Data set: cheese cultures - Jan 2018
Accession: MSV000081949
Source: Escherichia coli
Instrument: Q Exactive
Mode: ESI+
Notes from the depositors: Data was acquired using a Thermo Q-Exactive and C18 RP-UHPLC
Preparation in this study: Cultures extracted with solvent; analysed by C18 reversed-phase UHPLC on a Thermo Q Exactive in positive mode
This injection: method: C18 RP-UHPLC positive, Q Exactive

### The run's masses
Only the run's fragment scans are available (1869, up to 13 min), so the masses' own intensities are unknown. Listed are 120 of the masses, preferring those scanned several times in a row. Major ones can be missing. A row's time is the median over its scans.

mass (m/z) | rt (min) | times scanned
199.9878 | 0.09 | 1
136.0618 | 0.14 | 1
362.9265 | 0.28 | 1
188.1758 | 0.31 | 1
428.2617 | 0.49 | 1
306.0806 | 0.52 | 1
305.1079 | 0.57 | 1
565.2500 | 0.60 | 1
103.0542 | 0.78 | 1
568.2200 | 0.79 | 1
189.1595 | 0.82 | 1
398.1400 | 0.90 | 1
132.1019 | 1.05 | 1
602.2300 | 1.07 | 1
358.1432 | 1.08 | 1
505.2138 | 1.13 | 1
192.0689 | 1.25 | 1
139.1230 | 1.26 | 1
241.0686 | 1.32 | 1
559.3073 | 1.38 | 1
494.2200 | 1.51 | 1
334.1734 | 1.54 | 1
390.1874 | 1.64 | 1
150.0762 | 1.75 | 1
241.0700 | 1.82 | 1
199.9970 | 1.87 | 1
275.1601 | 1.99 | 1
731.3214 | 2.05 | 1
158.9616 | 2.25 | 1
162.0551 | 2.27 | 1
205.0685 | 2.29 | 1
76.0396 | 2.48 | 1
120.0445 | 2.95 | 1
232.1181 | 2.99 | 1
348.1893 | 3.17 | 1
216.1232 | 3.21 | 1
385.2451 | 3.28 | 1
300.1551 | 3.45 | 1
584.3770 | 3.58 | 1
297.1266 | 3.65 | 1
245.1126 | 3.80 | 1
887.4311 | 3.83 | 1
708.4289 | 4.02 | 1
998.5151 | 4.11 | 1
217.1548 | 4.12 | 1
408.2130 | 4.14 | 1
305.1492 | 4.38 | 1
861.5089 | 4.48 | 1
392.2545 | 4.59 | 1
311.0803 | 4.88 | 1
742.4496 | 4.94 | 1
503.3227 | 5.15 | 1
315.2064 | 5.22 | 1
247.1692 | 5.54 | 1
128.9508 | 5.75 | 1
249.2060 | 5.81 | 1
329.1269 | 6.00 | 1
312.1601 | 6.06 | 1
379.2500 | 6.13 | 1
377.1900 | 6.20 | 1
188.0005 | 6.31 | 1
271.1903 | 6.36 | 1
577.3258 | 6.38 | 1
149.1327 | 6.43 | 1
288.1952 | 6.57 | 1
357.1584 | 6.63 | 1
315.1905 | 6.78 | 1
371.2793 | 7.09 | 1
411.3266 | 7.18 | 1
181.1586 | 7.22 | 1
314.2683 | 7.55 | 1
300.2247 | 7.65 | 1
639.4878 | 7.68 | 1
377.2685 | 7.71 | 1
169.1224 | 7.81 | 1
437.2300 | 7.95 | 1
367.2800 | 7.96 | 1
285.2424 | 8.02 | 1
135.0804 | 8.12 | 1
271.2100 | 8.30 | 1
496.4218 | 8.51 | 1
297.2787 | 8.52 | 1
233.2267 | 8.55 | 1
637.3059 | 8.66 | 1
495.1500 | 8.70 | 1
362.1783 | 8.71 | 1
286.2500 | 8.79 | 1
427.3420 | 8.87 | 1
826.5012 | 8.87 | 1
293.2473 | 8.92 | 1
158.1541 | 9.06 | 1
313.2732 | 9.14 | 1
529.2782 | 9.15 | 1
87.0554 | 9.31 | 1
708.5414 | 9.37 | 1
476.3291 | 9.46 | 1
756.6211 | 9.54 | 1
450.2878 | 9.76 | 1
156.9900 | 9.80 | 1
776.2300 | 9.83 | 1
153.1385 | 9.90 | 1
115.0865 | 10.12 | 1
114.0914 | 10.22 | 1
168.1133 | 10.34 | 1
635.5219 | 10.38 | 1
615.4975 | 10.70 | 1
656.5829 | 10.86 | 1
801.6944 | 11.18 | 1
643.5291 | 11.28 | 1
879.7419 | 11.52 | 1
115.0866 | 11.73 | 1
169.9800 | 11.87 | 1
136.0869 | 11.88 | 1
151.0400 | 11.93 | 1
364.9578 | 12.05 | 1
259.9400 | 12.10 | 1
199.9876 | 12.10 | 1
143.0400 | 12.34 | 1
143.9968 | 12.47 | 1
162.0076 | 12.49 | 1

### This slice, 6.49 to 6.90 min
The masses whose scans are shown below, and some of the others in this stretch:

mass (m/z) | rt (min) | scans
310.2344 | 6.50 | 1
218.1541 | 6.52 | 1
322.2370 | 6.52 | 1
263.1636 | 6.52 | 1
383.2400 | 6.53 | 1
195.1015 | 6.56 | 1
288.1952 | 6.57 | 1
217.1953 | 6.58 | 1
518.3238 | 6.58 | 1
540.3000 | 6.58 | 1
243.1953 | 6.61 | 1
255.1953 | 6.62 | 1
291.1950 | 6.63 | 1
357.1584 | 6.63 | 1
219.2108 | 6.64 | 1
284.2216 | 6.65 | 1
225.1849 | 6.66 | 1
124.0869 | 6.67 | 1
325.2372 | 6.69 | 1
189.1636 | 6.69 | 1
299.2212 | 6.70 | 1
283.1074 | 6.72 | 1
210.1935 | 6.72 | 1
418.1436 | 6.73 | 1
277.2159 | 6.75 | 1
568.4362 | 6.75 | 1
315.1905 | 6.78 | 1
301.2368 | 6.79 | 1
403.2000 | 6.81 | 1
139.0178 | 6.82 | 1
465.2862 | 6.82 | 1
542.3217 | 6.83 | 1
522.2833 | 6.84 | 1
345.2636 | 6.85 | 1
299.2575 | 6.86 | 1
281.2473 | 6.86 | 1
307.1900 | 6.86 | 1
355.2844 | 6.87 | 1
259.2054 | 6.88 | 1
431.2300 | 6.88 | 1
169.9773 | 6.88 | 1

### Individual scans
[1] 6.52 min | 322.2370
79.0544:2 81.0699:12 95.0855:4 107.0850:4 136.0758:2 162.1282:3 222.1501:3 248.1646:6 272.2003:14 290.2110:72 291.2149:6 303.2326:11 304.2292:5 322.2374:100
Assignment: Best ion formula, uncertain: C19H32NO3+.
Peak assignments: 81.0699 = C6H9+; 95.0855 = C7H11+; 107.0850 = C8H11+; 162.1282 = C11H16N+; 248.1646 = C15H22NO2+ (loss of C4H10O); 272.2003 = C18H26NO+; 290.2110 = C18H28NO2+ (loss of CH4O); 322.2374 = C19H32NO3+ precursor

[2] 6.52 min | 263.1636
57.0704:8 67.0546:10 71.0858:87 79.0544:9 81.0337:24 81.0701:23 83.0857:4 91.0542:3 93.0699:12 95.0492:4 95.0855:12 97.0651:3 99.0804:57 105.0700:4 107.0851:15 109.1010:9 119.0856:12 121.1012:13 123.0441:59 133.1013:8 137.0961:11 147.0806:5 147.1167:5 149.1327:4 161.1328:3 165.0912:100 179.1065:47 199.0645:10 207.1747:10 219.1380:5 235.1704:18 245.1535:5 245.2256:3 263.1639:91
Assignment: Ion formula C16H23O3+; adduct and structure open.
Peak assignments: 57.0704 = C4H9+; 67.0546 = C5H7+; 71.0858 = C5H11+; 79.0544 = C6H7+; 81.0337 = C5H5O+; 81.0701 = C6H9+; 83.0857 = C6H11+; 93.0699 = C7H9+; 95.0492 = C6H7O+; 95.0855 = C7H11+; 99.0804 = C6H11O+; 105.0700 = C8H9+; 107.0851 = C8H11+; 109.1010 = C8H13+; 119.0856 = C9H11+; 121.1012 = C9H13+; 123.0441 = C7H7O2+; 133.1013 = C10H13+; 137.0961 = C9H13O+; 147.0806 = C10H11O+; 147.1167 = C11H15+; 149.1327 = C11H17+; 165.0912 = C10H13O2+ (loss of C6H10O); 179.1065 = C11H15O2+ (loss of C5H8O); 207.1747 = C14H23O+ (loss of C2O2); 219.1380 = C14H19O2+ (loss of C2H4O); 235.1704 = C15H23O2+ (loss of CO); 245.1535 = C16H21O2+ (loss of H2O); 263.1639 = C16H23O3+ precursor

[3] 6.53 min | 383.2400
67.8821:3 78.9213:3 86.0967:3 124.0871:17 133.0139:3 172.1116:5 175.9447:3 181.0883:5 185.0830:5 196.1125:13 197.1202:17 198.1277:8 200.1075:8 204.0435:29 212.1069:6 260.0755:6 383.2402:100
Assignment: By mass alone: 172.1116 C12H14N+, 124.0871 C6H10N3+, 86.0967 C5H12N+.

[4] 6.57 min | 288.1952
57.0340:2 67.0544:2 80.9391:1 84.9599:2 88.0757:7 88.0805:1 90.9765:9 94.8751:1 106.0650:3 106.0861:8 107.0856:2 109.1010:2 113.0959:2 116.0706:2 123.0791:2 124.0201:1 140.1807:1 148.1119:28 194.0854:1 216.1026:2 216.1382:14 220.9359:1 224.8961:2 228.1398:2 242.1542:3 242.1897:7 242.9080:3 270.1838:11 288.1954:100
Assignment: Ion formula C18H26NO2+; adduct and structure open.
Peak assignments: 57.0340 = C3H5O+; 67.0544 = C5H7+; 88.0757 = C4H10NO+; 106.0650 = C7H8N+; 106.0861 = C4H12NO2+; 107.0856 = C8H11+; 109.1010 = C8H13+; 113.0959 = C7H13O+; 116.0706 = C5H10NO2+; 148.1119 = C10H14N+; 216.1026 = C13H14NO2+ (loss of C5H12); 216.1382 = C14H18NO+ (loss of C4H8O); 242.1542 = C16H20NO+ (loss of C2H6O); 242.1897 = C17H24N+ (loss of CH2O2); 288.1954 = C18H26NO2+ precursor

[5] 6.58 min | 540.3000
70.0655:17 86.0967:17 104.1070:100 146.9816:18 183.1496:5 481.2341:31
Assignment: By mass alone: 104.1070 C5H14NO+, 86.0967 C5H12N+, 70.0655 C4H8N+. Possible markers: 104.1070 (choline), 86.0967 (leucine or isoleucine immonium), 70.0655 (proline immonium).

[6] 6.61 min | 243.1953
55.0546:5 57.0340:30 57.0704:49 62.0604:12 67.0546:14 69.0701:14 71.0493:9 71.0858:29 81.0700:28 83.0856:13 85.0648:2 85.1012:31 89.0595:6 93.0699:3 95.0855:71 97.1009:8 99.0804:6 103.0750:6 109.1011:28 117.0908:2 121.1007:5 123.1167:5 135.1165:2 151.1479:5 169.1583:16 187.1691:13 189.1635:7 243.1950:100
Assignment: Tentatively the lipid MG 11:0 (C14H28O4, [M+H-H2O]+).
Peak assignments: 55.0546 = C4H7+; 57.0340 = C3H5O+; 57.0704 = C4H9+; 67.0546 = C5H7+; 69.0701 = C5H9+; 71.0493 = C4H7O+; 71.0858 = C5H11+; 81.0700 = C6H9+; 83.0856 = C6H11+; 85.1012 = C6H13+; 93.0699 = C7H9+; 95.0855 = C7H11+; 97.1009 = C7H13+; 99.0804 = C6H11O+; 103.0750 = C5H11O2+; 109.1011 = C8H13+; 121.1007 = C9H13+; 123.1167 = C9H15+; 151.1479 = C11H19+ (loss of C3H8O3); 169.1583 = C11H21O+ (loss of C3H6O2); 187.1691 = C11H23O2+ (loss of C3H4O); 189.1635 = C14H21+ (loss of 3 H2O); 243.1950 = C14H27O3+ precursor

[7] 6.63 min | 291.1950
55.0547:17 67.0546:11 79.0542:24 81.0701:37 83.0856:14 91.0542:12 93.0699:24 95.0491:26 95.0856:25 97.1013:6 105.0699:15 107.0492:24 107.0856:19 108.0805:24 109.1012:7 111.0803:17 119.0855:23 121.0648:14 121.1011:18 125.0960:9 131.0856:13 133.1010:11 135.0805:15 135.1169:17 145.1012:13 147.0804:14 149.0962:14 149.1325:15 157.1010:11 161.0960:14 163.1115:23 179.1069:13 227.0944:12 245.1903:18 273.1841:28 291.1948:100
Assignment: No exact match. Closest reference: FA 18:2;O3 ([M+H-2H2O]+ 293.2111), shifted by -2.0157 (-H2). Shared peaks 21, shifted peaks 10. That gives C18H27O3+. The formula is firmer than the structure.
Peak assignments: 55.0547 = C4H7+; 67.0546 = C5H7+; 79.0542 = C6H7+; 81.0701 = C6H9+; 83.0856 = C6H11+; 91.0542 = C7H7+; 93.0699 = C7H9+; 95.0491 = C6H7O+; 95.0856 = C7H11+; 97.1013 = C7H13+; 105.0699 = C8H9+; 107.0492 = C7H7O+; 107.0856 = C8H11+; 109.1012 = C8H13+; 119.0855 = C9H11+; 121.0648 = C8H9O+; 121.1011 = C9H13+; 125.0960 = C8H13O+; 131.0856 = C10H11+; 133.1010 = C10H13+; 135.0805 = C9H11O+; 135.1169 = C10H15+; 145.1012 = C11H13+; 147.0804 = C10H11O+; 149.0962 = C10H13O+; 149.1325 = C11H17+; 157.1010 = C12H13+; 161.0960 = C11H13O+; 163.1115 = C11H15O+; 245.1903 = C17H25O+ (loss of CH2O2); 273.1841 = C18H25O2+ (loss of H2O); 291.1948 = C18H27O3+ precursor

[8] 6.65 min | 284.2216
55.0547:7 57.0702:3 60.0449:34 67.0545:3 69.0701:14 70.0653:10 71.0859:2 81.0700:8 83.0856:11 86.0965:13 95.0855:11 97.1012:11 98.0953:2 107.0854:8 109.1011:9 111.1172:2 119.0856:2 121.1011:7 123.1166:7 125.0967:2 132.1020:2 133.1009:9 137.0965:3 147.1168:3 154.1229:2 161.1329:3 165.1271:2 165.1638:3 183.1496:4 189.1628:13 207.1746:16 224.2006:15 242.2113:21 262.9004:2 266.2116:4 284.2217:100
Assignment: Ion formula C16H30NO3+; adduct and structure open.
Peak assignments: 55.0547 = C4H7+; 57.0702 = C4H9+; 60.0449 = C2H6NO+; 67.0545 = C5H7+; 69.0701 = C5H9+; 70.0653 = C4H8N+; 71.0859 = C5H11+; 81.0700 = C6H9+; 83.0856 = C6H11+; 86.0965 = C5H12N+; 95.0855 = C7H11+; 97.1012 = C7H13+; 107.0854 = C8H11+; 109.1011 = C8H13+; 111.1172 = C8H15+; 119.0856 = C9H11+; 121.1011 = C9H13+; 123.1166 = C9H15+; 125.0967 = C8H13O+; 132.1020 = C6H14NO2+; 133.1009 = C10H13+; 137.0965 = C9H13O+; 147.1168 = C11H15+; 154.1229 = C9H16NO+; 165.1271 = C11H17O+; 165.1638 = C12H21+; 207.1746 = C14H23O+ (loss of C2H7NO2); 224.2006 = C14H26NO+ (loss of C2H4O2); 242.2113 = C14H28NO2+ (loss of C2H2O); 266.2116 = C16H28NO2+ (loss of H2O); 284.2217 = C16H30NO3+ precursor

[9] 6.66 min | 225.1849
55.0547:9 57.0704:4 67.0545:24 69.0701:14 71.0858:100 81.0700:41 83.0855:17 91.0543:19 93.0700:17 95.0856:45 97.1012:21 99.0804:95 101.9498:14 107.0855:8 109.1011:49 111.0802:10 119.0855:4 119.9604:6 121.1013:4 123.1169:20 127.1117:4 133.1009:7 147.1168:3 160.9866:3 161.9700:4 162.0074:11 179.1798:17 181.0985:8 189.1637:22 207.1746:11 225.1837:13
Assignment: Comes out with scan 6, and the two masses fit one molecule, C14H28O4, as [M+H-H2O]+ there and [M+H-2H2O]+ here. The ion is then C14H25O2+.
Peak assignments: 55.0547 = C4H7+; 67.0545 = C5H7+; 69.0701 = C5H9+; 71.0858 = C5H11+; 81.0700 = C6H9+; 83.0855 = C6H11+; 91.0543 = C7H7+; 93.0700 = C7H9+; 95.0856 = C7H11+; 97.1012 = C7H13+; 99.0804 = C6H11O+; 107.0855 = C8H11+; 109.1011 = C8H13+; 111.0802 = C7H11O+; 119.0855 = C9H11+; 123.1169 = C9H15+; 127.1117 = C8H15O+ (loss of C6H10O); 179.1798 = C13H23+ (loss of CH2O2); 189.1637 = C14H21+ (loss of 2 H2O); 207.1746 = C14H23O+ (loss of H2O); 225.1837 = C14H25O2+ precursor

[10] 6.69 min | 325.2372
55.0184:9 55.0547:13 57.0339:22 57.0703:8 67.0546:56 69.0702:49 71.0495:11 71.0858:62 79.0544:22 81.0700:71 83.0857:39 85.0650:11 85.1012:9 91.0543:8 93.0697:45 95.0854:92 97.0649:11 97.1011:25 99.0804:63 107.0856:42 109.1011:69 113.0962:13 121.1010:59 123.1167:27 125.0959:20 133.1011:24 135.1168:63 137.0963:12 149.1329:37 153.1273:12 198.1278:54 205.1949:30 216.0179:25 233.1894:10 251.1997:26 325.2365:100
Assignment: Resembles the [M+H-H2O]+ spectrum of MG 16:1 (m/z 311.2581); the precursor differs by +O -H2. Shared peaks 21, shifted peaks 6. Ion formula C19H33O4+. Reads as CH2 oxidized to a carbonyl. The scaffold is a hypothesis.
Peak assignments: 55.0547 = C4H7+; 57.0339 = C3H5O+; 57.0703 = C4H9+; 67.0546 = C5H7+; 69.0702 = C5H9+; 71.0495 = C4H7O+; 71.0858 = C5H11+; 79.0544 = C6H7+; 81.0700 = C6H9+; 83.0857 = C6H11+; 85.0650 = C5H9O+; 85.1012 = C6H13+; 93.0697 = C7H9+; 95.0854 = C7H11+; 97.0649 = C6H9O+; 97.1011 = C7H13+; 99.0804 = C6H11O+; 107.0856 = C8H11+; 109.1011 = C8H13+; 113.0962 = C7H13O+; 121.1010 = C9H13+; 123.1167 = C9H15+; 125.0959 = C8H13O+; 135.1168 = C10H15+; 137.0963 = C9H13O+; 149.1329 = C11H17+; 153.1273 = C10H17O+; 233.1894 = C16H25O+ (loss of C3H8O3); 251.1997 = C16H27O2+ (loss of C3H6O2); 325.2365 = C19H33O4+ precursor

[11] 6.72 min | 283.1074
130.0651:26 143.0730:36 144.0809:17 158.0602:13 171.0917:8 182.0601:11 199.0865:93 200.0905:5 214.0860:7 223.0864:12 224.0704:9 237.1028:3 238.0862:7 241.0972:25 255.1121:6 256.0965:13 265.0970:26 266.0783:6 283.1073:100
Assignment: C16H15N2O3+; most likely C16H14N2O3 as [M+H]+. No structure assigned.
Peak assignments: 130.0651 = C9H8N+; 143.0730 = C10H9N+•; 144.0809 = C10H10N+; 158.0602 = C10H8NO+; 171.0917 = C11H11N2+; 182.0601 = C12H8NO+; 199.0865 = C12H11N2O+ (loss of C4H4O2); 214.0860 = C13H12NO2+ (loss of C3H3NO); 223.0864 = C14H11N2O+ (loss of C2H4O2); 224.0704 = C14H10NO2+ (loss of C2H5NO); 238.0862 = C15H12NO2+ (loss of CH3NO); 241.0972 = C14H13N2O2+ (loss of C2H2O); 255.1121 = C15H15N2O2+ (loss of CO); 256.0965 = C15H14NO3+ (loss of HCN); 265.0970 = C16H13N2O2+ (loss of H2O); 283.1073 = C16H15N2O3+ precursor
Possible structures for C16H14N2O3 [M+H]+ (probability): CC(O)=C1C(=O)C2Cc3c([nH]c4ccccc34)CN2C1=O 16%; not listed 84%

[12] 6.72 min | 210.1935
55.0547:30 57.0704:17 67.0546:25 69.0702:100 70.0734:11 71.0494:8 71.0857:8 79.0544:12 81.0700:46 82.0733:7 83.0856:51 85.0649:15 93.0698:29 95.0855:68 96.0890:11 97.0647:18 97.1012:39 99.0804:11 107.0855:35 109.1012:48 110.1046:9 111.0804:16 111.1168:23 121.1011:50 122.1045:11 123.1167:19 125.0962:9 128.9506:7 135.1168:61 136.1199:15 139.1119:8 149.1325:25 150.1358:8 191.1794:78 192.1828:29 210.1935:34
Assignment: Tentatively the lipid FA 14:1 (C14H26O2, [M+H-H2O]+). The selected precursor is its M+1 isotope peak.

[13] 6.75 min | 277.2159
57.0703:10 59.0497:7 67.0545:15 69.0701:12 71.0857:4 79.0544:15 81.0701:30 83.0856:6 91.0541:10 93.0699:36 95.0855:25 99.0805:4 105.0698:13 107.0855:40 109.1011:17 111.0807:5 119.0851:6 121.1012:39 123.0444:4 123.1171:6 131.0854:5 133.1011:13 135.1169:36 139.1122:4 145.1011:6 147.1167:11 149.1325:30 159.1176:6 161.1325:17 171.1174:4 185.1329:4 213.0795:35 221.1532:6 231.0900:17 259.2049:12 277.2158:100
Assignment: C18H30O3, seen as [M+H-H2O]+: FA 18:3;O. Only the carbons, unsaturation and extra oxygens of the chain are known.
Peak assignments: 57.0703 = C4H9+; 67.0545 = C5H7+; 69.0701 = C5H9+; 79.0544 = C6H7+; 81.0701 = C6H9+; 83.0856 = C6H11+; 91.0541 = C7H7+; 93.0699 = C7H9+; 95.0855 = C7H11+; 105.0698 = C8H9+; 107.0855 = C8H11+; 109.1011 = C8H13+; 111.0807 = C7H11O+; 119.0851 = C9H11+; 121.1012 = C9H13+; 123.1171 = C9H15+; 131.0854 = C10H11+; 133.1011 = C10H13+; 135.1169 = C10H15+; 145.1011 = C11H13+; 147.1167 = C11H15+; 149.1325 = C11H17+; 159.1176 = C12H15+; 161.1325 = C12H17+; 221.1532 = C14H21O2+ (loss of C4H8); 259.2049 = C18H27O+ (loss of H2O); 277.2158 = C18H29O2+ precursor

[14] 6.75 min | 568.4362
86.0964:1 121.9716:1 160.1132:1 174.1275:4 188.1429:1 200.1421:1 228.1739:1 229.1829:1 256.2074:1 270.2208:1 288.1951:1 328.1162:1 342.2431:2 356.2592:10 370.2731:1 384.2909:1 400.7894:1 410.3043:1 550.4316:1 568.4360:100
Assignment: Tentative formulas, best first: C36H58NO4+, score 0.89. Under C36H58NO4+: fragments: 410.3043 C27H40NO2+, 384.2909 C25H38NO2+, 370.2731 C24H36NO2+, 356.2592 C23H34NO2+, 342.2431 C22H32NO2+, 288.1951 C18H26NO2+, 270.2208 C19H28N+, 228.1739 C16H22N+, 188.1429 C13H18N+, 174.1275 C12H16N+, 86.0964 C5H12N+.

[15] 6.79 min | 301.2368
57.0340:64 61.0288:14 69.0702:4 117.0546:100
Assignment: C17H33O4+; most likely C17H32O4 as [M+H]+. No structure assigned.
Peak assignments: 57.0340 = C3H5O+; 61.0288 = C2H5O2+; 117.0546 = C5H9O3+
Possible structures for C17H32O4 [M+H]+ (probability): CCCCCCCCCCCC1OCC2OCC(O)C2O1 12%; CCCCCCCCCCCC1OCC(COC(C)=O)O1 (in silico) 4%; not listed 84%

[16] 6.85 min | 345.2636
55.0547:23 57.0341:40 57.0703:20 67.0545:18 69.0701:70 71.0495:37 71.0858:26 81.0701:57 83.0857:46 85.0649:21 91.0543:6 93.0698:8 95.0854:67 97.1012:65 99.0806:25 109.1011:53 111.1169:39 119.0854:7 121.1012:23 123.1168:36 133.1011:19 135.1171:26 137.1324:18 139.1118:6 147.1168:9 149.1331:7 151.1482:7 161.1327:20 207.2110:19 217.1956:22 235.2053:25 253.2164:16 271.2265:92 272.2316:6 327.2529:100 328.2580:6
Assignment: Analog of MG 14:0; mass difference +42.0106, +C2H2O. 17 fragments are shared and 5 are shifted. That gives C19H36O5 ([M+H]+). The link is tentative.
Peak assignments: 55.0547 = C4H7+; 57.0341 = C3H5O+; 57.0703 = C4H9+; 67.0545 = C5H7+; 69.0701 = C5H9+; 71.0858 = C5H11+; 81.0701 = C6H9+; 83.0857 = C6H11+; 85.0649 = C5H9O+; 95.0854 = C7H11+; 97.1012 = C7H13+; 99.0806 = C6H11O+; 109.1011 = C8H13+; 111.1169 = C8H15+; 123.1168 = C9H15+; 137.1324 = C10H17+; 139.1118 = C9H15O+; 151.1482 = C11H19+; 235.2053 = C16H27O+; 253.2164 = C16H29O2+ (loss of C3H8O3); 271.2265 = C16H31O3+ (loss of C3H6O2); 327.2529 = C19H35O4+ (loss of H2O)

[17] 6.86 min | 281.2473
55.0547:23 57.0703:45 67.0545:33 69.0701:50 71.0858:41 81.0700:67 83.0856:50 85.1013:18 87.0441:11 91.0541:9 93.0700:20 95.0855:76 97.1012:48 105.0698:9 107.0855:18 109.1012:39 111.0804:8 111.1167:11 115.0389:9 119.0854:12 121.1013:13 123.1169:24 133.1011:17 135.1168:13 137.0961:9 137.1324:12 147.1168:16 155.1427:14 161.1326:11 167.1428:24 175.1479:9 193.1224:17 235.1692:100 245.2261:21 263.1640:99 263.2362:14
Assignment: Ion formula C18H33O2+; adduct and structure open.
Peak assignments: 55.0547 = C4H7+; 57.0703 = C4H9+; 67.0545 = C5H7+; 69.0701 = C5H9+; 71.0858 = C5H11+; 81.0700 = C6H9+; 83.0856 = C6H11+; 85.1013 = C6H13+; 87.0441 = C4H7O2+; 91.0541 = C7H7+; 93.0700 = C7H9+; 95.0855 = C7H11+; 97.1012 = C7H13+; 105.0698 = C8H9+; 107.0855 = C8H11+; 109.1012 = C8H13+; 111.0804 = C7H11O+; 111.1167 = C8H15+; 119.0854 = C9H11+; 121.1013 = C9H13+; 123.1169 = C9H15+; 133.1011 = C10H13+; 135.1168 = C10H15+; 137.0961 = C9H13O+; 137.1324 = C10H17+; 147.1168 = C11H15+; 155.1427 = C10H19O+; 167.1428 = C11H19O+; 245.2261 = C18H29+ (loss of 2 H2O); 263.2362 = C18H31O+ (loss of H2O)

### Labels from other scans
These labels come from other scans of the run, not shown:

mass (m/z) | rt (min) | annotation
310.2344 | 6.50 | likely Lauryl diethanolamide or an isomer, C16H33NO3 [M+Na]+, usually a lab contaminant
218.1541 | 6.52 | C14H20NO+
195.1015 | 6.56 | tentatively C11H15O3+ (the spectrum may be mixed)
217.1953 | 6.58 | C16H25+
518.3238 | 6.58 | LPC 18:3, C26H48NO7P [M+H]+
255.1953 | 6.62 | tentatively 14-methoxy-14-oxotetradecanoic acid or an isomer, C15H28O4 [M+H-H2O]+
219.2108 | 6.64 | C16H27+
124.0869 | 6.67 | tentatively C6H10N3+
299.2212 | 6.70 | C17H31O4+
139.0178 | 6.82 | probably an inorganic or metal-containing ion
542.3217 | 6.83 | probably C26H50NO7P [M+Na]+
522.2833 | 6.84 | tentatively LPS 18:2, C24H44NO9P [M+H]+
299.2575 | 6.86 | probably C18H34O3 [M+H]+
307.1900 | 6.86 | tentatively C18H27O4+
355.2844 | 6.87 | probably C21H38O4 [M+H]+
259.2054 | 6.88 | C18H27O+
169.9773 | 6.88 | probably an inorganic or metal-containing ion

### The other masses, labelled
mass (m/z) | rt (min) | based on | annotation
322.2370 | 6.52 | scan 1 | tentatively C19H32NO3+
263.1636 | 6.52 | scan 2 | C16H23O3+
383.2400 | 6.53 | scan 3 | unknown
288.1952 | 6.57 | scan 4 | C18H26NO2+
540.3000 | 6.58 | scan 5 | unknown
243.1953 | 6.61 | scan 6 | tentatively MG 11:0, C14H28O4 [M+H-H2O]+
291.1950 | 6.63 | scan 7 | C18H27O3+
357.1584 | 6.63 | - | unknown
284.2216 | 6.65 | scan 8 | C16H30NO3+
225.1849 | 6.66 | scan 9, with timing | probably [M+H-2H2O]+ of the molecule that gives 243.1953 (tentatively MG 11:0)
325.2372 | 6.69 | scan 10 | C19H33O4+
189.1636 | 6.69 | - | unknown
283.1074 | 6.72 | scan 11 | probably C16H14N2O3 [M+H]+
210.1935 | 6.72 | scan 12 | perhaps an isotope peak of C14H25O+
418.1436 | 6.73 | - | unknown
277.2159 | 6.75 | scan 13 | putatively FA 18:3;O, C18H30O3 [M+H-H2O]+
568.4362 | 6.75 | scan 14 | unknown
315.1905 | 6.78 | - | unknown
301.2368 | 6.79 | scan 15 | probably C17H32O4 [M+H]+
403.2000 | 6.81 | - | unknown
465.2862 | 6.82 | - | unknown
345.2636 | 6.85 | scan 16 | probably C19H36O5 [M+H]+
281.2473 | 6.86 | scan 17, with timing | probably [M+H-H2O]+ of the molecule that gives 299.2575 (C18H34O3)
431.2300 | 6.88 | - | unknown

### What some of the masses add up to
- At 6.61 min, 2 masses probably come from one molecule, tentatively MG 11:0 (C14H28O4): 243.1953 [M+H-H2O]+ and 225.1849 [M+H-2H2O]+.
- At 6.86 min, 2 masses probably come from one molecule, C18H34O3: 299.2575 [M+H]+ and 281.2473 [M+H-H2O]+.